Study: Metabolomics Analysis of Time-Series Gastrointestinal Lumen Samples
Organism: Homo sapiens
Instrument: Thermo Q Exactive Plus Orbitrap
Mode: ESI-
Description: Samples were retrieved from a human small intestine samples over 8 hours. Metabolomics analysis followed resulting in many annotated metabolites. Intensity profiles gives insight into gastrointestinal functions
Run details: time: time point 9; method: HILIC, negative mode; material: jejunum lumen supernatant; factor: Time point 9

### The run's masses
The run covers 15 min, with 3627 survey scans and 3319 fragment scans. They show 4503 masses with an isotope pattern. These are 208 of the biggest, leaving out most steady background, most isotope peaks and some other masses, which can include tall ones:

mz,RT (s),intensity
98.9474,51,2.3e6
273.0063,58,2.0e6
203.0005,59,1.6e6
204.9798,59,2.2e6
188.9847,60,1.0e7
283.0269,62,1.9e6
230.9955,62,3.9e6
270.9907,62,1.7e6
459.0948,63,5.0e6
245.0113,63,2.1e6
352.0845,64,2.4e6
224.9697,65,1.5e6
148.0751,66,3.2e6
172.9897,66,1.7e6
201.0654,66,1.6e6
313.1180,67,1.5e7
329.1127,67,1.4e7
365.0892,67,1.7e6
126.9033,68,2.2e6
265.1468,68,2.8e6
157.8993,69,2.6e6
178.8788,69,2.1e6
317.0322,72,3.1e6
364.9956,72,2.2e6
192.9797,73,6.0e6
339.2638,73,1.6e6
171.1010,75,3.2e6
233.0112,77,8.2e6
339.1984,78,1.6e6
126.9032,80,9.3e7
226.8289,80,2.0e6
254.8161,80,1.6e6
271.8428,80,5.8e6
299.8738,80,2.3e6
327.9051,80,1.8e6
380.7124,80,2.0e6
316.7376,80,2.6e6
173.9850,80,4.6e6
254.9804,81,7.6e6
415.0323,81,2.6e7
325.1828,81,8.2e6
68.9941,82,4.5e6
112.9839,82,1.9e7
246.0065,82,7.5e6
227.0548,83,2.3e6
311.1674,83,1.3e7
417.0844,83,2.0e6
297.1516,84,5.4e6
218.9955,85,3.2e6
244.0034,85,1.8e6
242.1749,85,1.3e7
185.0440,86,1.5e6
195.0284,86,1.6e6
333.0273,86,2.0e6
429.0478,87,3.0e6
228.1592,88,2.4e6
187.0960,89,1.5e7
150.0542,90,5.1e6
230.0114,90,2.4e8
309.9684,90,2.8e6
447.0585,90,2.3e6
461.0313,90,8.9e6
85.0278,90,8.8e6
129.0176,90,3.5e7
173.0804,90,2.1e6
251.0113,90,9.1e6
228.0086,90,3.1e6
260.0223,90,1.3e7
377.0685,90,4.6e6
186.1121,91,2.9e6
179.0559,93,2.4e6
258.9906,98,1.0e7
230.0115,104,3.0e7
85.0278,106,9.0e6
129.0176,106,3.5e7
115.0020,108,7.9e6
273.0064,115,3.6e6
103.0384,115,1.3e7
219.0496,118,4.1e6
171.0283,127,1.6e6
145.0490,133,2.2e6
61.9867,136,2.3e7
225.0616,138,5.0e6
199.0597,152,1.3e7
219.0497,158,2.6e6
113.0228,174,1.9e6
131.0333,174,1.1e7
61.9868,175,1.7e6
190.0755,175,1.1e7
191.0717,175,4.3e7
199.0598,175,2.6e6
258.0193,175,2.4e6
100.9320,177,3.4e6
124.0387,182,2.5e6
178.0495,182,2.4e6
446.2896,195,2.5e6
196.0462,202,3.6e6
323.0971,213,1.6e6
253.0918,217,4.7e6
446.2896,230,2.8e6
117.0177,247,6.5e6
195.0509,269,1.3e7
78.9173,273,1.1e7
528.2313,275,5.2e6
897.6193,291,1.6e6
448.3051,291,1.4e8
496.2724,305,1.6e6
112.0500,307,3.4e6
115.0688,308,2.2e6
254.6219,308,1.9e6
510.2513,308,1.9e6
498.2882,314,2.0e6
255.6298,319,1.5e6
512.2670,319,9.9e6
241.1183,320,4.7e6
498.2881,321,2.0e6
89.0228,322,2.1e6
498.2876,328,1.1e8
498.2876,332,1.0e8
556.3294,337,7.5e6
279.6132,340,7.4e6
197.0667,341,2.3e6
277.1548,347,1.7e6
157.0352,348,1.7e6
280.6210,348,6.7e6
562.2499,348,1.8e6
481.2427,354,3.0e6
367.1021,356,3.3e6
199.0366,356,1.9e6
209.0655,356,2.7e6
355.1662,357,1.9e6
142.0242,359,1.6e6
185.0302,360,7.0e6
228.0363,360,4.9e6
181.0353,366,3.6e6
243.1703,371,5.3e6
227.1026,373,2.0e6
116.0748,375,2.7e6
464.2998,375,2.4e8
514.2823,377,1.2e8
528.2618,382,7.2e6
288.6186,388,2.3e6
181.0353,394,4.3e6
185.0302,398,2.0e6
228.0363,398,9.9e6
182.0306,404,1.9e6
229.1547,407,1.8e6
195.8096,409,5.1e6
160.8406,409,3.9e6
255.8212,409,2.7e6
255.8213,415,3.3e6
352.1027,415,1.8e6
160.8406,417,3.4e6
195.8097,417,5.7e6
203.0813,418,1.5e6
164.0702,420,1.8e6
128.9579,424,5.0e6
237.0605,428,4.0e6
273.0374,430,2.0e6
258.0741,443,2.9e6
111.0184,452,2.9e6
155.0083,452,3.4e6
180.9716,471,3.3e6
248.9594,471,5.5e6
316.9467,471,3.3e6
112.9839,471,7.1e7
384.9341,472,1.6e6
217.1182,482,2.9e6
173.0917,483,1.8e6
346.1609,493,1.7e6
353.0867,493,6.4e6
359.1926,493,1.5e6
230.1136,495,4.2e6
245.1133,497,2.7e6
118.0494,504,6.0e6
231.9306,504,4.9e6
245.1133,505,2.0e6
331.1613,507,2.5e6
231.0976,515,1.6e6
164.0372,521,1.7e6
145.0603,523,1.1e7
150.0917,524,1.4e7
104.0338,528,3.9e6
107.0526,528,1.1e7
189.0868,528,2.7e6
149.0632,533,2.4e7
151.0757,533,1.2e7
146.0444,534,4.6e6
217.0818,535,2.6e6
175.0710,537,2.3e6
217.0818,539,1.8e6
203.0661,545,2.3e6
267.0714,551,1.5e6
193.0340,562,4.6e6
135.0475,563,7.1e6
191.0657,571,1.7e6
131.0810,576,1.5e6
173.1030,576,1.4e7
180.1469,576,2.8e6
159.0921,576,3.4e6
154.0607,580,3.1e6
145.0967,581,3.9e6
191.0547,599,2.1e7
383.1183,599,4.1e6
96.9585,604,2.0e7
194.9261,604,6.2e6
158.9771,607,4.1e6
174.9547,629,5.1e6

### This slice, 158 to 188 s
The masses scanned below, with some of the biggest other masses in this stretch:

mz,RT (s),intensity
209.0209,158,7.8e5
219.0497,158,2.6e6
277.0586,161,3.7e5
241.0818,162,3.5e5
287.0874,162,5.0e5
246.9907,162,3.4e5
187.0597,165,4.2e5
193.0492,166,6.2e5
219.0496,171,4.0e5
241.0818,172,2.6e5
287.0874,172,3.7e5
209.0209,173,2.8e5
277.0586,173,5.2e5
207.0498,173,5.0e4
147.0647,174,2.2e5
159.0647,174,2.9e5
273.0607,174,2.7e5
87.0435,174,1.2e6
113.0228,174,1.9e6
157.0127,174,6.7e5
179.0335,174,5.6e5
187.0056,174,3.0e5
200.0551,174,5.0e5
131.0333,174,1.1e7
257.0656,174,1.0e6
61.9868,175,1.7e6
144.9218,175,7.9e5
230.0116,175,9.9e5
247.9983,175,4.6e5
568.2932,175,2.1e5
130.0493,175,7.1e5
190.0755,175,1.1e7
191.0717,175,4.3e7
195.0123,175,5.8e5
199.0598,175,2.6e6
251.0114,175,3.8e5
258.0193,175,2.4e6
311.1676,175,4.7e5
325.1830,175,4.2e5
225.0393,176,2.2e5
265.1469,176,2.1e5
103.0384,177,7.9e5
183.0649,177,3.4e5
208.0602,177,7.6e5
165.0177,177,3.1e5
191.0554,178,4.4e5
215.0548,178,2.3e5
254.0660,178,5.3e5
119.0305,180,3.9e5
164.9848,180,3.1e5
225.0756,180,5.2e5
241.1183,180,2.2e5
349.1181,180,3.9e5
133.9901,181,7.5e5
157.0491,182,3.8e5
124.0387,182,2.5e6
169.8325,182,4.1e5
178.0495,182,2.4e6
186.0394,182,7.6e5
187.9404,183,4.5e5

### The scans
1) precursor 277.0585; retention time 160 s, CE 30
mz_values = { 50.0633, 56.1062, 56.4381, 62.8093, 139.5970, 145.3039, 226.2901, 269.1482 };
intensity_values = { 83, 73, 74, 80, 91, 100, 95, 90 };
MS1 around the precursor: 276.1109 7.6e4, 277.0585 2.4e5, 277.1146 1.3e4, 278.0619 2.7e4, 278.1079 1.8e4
Best ion formula, uncertain: C10H14ClN2O5-. This ion alone may not settle the call. Some main peaks are unassigned, so the spectrum may be mixed.

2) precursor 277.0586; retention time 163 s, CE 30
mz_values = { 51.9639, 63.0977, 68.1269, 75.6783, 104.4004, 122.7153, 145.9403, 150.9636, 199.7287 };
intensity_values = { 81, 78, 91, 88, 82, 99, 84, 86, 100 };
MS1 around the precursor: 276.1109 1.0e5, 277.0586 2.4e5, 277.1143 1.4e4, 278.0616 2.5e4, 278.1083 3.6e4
Best ion formula, uncertain: C10H14ClN2O5-. This ion alone may not settle the call. Some main peaks are unassigned, so the spectrum may be mixed.

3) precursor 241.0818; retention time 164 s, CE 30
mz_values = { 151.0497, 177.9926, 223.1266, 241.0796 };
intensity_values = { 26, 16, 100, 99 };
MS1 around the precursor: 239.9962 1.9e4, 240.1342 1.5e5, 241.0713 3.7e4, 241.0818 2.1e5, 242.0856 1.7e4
Comes out with scan 1, and together they fit one molecule, C10H14N2O5, as [M+Cl]- there and [M-H]- here. So this ion is probably C10H13N2O5-.

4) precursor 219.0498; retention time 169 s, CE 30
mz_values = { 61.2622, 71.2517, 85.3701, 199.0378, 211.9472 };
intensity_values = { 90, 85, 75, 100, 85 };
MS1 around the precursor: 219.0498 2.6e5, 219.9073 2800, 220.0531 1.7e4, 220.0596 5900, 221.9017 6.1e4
Best ion formula, uncertain: C8H11O7-. This scan alone may not settle the call. Some main peaks are unassigned, so the spectrum may be mixed.

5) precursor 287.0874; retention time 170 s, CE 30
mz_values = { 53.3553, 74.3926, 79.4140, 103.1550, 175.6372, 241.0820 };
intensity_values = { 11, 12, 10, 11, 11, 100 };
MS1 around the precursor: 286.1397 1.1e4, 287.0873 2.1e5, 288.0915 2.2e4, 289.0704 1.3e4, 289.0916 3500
Best ion formula, uncertain: C11H15N2O7-. This scan alone may not settle the call. Confidence 0.75.
Assigned peaks: 241.0820 = C10H13N2O5- loss of CH2O2

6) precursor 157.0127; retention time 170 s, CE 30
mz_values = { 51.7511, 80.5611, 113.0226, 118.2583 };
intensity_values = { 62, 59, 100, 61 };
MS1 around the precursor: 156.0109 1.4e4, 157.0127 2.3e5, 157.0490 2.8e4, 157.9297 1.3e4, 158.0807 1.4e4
Best ion formula, uncertain: C6H5O5-. This ion alone may not settle the call.

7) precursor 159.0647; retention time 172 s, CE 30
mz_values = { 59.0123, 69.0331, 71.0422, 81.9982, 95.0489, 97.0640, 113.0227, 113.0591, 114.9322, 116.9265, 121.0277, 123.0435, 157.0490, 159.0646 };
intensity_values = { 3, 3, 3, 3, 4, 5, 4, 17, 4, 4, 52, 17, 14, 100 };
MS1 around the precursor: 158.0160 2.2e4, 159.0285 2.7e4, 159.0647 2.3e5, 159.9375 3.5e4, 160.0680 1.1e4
The ion is C7H11O4-.

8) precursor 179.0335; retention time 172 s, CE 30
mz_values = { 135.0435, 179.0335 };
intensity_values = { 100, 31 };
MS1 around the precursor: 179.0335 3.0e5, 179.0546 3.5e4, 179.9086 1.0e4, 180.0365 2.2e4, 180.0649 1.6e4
Ion C9H7O4-, likely [M-H]- of C9H8O4; structure open. This scan alone may not settle the call. Confidence 0.90.
Chance of each structure for C9H8O4 [M-H]-: 0.13 Caffeic acid, O=C(O)C=Cc1ccc(O)c(O)c1; 0.87 none of these
Assigned peaks: 135.0435 = C8H7O2- loss of CO2; 179.0335 = C9H7O4- precursor

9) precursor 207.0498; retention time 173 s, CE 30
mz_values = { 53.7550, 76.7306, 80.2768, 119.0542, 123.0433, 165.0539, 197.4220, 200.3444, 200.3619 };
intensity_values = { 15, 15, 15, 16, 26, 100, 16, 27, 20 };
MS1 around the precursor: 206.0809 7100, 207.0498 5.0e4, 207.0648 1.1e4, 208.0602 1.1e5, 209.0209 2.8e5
The ion is C7H11O7-. This scan alone may not settle the call. Some main peaks are unassigned, so the spectrum may be mixed.

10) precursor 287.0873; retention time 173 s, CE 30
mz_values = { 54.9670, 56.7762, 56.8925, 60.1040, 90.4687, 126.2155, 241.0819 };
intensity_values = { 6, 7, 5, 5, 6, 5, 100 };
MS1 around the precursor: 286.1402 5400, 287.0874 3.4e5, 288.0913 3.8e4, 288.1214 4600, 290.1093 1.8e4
The ion is C11H15N2O7-. Confidence 0.92.
Assigned peaks: 241.0819 = C10H13N2O5- loss of CH2O2

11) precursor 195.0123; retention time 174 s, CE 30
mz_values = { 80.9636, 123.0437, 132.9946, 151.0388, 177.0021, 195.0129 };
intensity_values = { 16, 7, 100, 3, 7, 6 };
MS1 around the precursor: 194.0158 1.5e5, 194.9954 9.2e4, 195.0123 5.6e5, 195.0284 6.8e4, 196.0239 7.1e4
Candidate ion formulas, none certain: C9H7O3S-, score 0.45.

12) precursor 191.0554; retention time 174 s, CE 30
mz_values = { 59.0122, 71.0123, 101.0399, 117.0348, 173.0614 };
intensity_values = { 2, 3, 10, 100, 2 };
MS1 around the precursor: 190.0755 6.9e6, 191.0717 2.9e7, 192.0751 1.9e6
Best ion formula, uncertain: C7H11O6-. This scan alone may not settle the call. The spectrum may be mixed.

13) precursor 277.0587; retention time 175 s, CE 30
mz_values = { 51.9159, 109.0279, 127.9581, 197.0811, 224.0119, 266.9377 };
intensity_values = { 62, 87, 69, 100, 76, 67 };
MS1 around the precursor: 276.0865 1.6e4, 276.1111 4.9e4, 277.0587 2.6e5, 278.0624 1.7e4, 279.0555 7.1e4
Appears at about the same time as scan 5, and together they fit one molecule, C10H14N2O5, as [M+HCOO]- there and [M+Cl]- here. So this ion is probably C10H14ClN2O5-.

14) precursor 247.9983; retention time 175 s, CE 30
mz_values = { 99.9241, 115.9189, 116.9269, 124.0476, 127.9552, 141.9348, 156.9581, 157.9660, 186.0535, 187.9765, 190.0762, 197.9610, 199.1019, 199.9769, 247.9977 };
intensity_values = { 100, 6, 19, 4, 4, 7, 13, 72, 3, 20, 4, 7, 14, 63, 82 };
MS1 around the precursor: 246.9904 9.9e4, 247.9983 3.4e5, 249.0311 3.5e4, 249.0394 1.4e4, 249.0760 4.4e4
Reads as inorganic or metal-containing ion. Confidence 0.80.

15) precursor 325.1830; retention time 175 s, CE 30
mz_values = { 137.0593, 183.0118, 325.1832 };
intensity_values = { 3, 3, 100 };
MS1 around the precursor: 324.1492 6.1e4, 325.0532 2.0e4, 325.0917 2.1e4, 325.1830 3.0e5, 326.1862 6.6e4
Best ion formula, uncertain: C18H29O3S-. This scan alone may not settle the call.

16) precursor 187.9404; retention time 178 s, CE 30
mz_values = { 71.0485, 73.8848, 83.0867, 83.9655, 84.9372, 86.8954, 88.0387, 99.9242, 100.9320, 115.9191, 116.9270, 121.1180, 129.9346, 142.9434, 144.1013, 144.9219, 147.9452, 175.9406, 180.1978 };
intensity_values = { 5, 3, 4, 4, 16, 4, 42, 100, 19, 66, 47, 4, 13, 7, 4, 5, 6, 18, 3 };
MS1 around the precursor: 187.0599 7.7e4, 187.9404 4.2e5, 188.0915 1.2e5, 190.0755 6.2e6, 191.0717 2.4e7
Reads as inorganic or metal-containing ion. Confidence 0.80.

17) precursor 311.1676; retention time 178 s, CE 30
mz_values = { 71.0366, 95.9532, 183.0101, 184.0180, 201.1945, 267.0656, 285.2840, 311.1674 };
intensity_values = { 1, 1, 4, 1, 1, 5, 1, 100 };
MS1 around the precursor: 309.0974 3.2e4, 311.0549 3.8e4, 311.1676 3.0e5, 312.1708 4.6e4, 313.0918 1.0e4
Best ion formula, uncertain: C17H27O3S-.

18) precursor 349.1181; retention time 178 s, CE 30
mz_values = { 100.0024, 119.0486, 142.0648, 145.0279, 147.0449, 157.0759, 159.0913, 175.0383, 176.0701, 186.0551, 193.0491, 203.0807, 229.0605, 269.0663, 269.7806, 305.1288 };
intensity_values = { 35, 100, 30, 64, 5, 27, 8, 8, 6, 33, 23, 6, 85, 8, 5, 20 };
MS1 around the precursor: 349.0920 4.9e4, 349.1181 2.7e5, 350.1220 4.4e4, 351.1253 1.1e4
Likely O=C(C=Cc1ccc(O)cc1)NC(Cc1c[nH]c2ccccc12)C(=O)O (C20H18N2O4, [M-H]-). Confidence 0.75.
Chance of each structure for C20H18N2O4 [M-H]-: 0.75 O=C(C=Cc1ccc(O)cc1)NC(Cc1c[nH]c2ccccc12)C(=O)O; 0.25 none of these
Assigned peaks: 100.0024 = C3H2NO3-; 119.0486 = C8H7O- (*C=Cc1ccc(O)cc1); 142.0648 = C10H8N-; 145.0279 = C9H5O2- (*C(=O)C=Cc1ccc(O)cc1); 157.0759 = C10H9N2-; 159.0913 = C10H11N2-; 175.0383 = C10H7O3-; 176.0701 = C10H10NO2-; 186.0551 = C11H8NO2- (*C(Cc1c[nH]c2ccccc12)C(=O)O); 193.0491 = C10H9O4-; 203.0807 = C11H11N2O2- (*NC(Cc1c[nH]c2ccccc12)C(=O)O); 229.0605 = C12H9N2O3- (*C(=O)NC(Cc1c[nH]c2ccccc12)C(=O)O)

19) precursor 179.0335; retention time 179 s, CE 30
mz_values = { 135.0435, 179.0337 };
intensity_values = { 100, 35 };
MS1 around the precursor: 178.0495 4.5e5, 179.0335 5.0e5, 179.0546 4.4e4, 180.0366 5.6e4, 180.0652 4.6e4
Ion C9H7O4-, likely [M-H]- of C9H8O4; structure open. This scan alone may not settle the call. Confidence 0.83.
Chance of each structure for C9H8O4 [M-H]-: 0.15 Caffeic acid, O=C(O)C=Cc1ccc(O)c(O)c1; 0.85 none of these
Assigned peaks: 135.0435 = C8H7O2- loss of CO2; 179.0337 = C9H7O4- precursor

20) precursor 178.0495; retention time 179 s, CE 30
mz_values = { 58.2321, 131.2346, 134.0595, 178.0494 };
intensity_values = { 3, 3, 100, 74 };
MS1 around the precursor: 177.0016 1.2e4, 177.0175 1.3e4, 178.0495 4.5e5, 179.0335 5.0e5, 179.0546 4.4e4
Ion C9H8NO3-, likely [M-H]- of C9H9NO3; structure open. This scan alone may not settle the call. Confidence 0.85.
Chance of each structure for C9H9NO3 [M-H]-: 0.28 4-Acetamidobenzoic acid, CC(=O)Nc1ccc(C(=O)O)cc1; 0.04 Hippuric acid, O=C(O)CNC(=O)c1ccccc1; 0.68 none of these
Assigned peaks: 134.0595 = C8H8NO- loss of CO2; 178.0494 = C9H8NO3- precursor

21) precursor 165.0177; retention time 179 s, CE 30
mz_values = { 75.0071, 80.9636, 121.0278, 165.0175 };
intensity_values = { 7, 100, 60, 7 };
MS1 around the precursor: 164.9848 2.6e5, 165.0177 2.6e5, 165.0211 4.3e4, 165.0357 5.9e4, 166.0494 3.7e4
Ion C8H5O4-, likely [M-H]- of C8H6O4; structure open. The spectrum may be mixed.

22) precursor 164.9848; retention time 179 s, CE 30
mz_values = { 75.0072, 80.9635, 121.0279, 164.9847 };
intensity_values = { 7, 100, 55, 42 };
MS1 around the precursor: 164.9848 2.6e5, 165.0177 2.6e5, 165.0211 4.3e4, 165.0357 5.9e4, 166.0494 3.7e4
Ion C4H5O5S-, likely [M-H]- of C4H6O5S; structure open. This scan alone may not settle the call. Confidence 0.89. The spectrum may be mixed.
Chance of each structure for C4H6O5S [M-H]-: 0.16 5-oxooxolane-3-sulfonic acid, O=C1CC(S(=O)(=O)O)CO1; 0.08 5-oxooxolane-2-sulfonic acid, O=C1CCC(S(=O)(=O)O)O1; 0.04 2-oxooxolane-3-sulfonic acid, O=C1OCCC1S(=O)(=O)O; 0.72 none of these
Assigned peaks: 75.0072 = C2H3O3- loss of C2H2O2S; 80.9635 = HO3S- loss of C4H4O2; 164.9847 = C4H5O5S- precursor

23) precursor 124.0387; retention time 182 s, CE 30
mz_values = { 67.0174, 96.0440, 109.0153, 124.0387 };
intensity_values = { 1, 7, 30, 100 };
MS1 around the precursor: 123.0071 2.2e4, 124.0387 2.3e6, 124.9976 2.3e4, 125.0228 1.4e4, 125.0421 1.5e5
Ion C6H6NO2-, likely [M-H]- of C6H7NO2; structure open. Confidence 0.86.
Assigned peaks: 96.0440 = C5H6NO- loss of CO; 109.0153 = C5H3NO2-•; 124.0387 = C6H6NO2- precursor

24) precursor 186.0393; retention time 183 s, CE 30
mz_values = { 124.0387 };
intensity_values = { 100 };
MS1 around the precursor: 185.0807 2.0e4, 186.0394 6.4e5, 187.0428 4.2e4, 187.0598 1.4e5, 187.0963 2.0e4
Best ion formula, uncertain: C7H8NO5-. This scan alone may not settle the call. Confidence 0.83.
Assigned peaks: 124.0387 = C6H6NO2- loss of CH2O3

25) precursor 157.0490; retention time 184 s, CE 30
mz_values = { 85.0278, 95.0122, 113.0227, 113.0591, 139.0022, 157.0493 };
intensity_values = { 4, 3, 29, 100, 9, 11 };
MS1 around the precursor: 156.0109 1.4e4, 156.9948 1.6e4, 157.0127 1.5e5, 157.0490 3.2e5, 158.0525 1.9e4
Ion C7H9O4-, likely [M-H]- of C7H10O4; structure open. Confidence 0.81.
Assigned peaks: 113.0227 = C5H5O3- loss of C2H4O; 113.0591 = C6H9O2- loss of CO2; 157.0493 = C7H9O4- precursor

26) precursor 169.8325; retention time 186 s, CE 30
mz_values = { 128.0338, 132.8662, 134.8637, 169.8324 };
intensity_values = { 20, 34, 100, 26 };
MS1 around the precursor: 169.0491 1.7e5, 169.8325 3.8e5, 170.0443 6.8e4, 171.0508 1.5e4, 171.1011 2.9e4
Reads as inorganic or metal-containing ion. Confidence 0.80.

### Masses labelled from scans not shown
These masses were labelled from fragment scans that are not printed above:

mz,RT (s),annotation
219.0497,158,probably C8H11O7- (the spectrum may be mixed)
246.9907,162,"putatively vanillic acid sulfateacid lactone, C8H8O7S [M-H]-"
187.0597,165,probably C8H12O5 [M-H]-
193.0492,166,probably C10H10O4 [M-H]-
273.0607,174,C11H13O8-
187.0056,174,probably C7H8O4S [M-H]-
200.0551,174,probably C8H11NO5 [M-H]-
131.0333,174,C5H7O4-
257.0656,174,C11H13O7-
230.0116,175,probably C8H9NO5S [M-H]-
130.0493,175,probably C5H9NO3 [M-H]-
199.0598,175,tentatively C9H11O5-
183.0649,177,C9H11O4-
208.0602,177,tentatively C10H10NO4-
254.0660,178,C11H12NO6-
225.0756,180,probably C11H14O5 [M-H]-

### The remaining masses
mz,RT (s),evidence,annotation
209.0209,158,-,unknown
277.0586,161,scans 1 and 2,"tentatively C10H14ClN2O5- (the spectrum may be mixed), which with 241.0818 and 287.0874 fits [M+Cl]- of C10H14N2O5"
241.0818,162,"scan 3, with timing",probably [M-H]- of the molecule that gives 277.0586 (tentatively C10H14N2O5)
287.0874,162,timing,probably [M+HCOO]- of the molecule that gives 277.0586 (tentatively C10H14N2O5)
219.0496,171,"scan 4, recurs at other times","tentatively C8H11O7- (the spectrum may be mixed) (perhaps background, or a peak's tail)"
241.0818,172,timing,probably [M-H]- of the molecule that gives 277.0586 (tentatively C10H14N2O5)
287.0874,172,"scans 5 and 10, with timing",probably [M+HCOO]- of the molecule that gives 277.0586 (tentatively C10H14N2O5)
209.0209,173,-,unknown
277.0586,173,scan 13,"tentatively C10H14ClN2O5-, which with 241.0818 and 287.0874 fits [M+Cl]- of C10H14N2O5"
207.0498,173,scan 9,probably C7H11O7- (the spectrum may be mixed)
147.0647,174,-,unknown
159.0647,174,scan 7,probably C7H11O4-
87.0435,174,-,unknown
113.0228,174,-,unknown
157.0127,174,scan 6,tentatively C6H5O5-
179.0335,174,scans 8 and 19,probably C9H8O4 [M-H]-
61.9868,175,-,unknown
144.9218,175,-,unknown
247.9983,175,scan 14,probably an inorganic or metal-containing ion
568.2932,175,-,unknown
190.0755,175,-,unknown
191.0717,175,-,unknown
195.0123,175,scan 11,unknown
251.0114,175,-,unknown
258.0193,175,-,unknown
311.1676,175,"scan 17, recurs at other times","tentatively C17H27O3S- (perhaps background, or a peak's tail)"
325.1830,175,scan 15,tentatively C18H29O3S-
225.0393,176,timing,probably [M+HCOO]- of the molecule that gives 179.0335 (C9H8O4)
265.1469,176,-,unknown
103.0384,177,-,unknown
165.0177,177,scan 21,probably C8H6O4 [M-H]- (the spectrum may be mixed)
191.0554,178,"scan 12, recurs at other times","tentatively C7H11O6- (the spectrum may be mixed) (perhaps background, or a peak's tail)"
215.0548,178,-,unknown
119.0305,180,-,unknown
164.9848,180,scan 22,probably C4H6O5S [M-H]- (the spectrum may be mixed)
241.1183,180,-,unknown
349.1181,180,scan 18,"likely O=C(C=Cc1ccc(O)cc1)NC(Cc1c[nH]c2ccccc12)C(=O)O, C20H18N2O4 [M-H]-"
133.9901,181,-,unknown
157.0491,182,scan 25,probably C7H10O4 [M-H]-
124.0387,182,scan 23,probably C6H7NO2 [M-H]-
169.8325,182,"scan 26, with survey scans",probably an isotope peak of 167.8352
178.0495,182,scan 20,probably C9H9NO3 [M-H]-
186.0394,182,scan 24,tentatively C7H8NO5-
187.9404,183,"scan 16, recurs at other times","probably an inorganic or metal-containing ion (perhaps background, or a peak's tail)"

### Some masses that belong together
- At 161 s, 3 masses probably come from one molecule, C10H14N2O5: 277.0586 [M+Cl]-, 241.0818 [M-H]- and 287.0874 [M+HCOO]-.
- At 173 s, 3 masses probably come from one molecule, C10H14N2O5: 277.0586 [M+Cl]-, 241.0818 [M-H]- and 287.0874 [M+HCOO]-.
- At 174 s, 2 masses probably come from one molecule, C9H8O4: 179.0335 [M-H]- and 225.0393 [M+HCOO]-.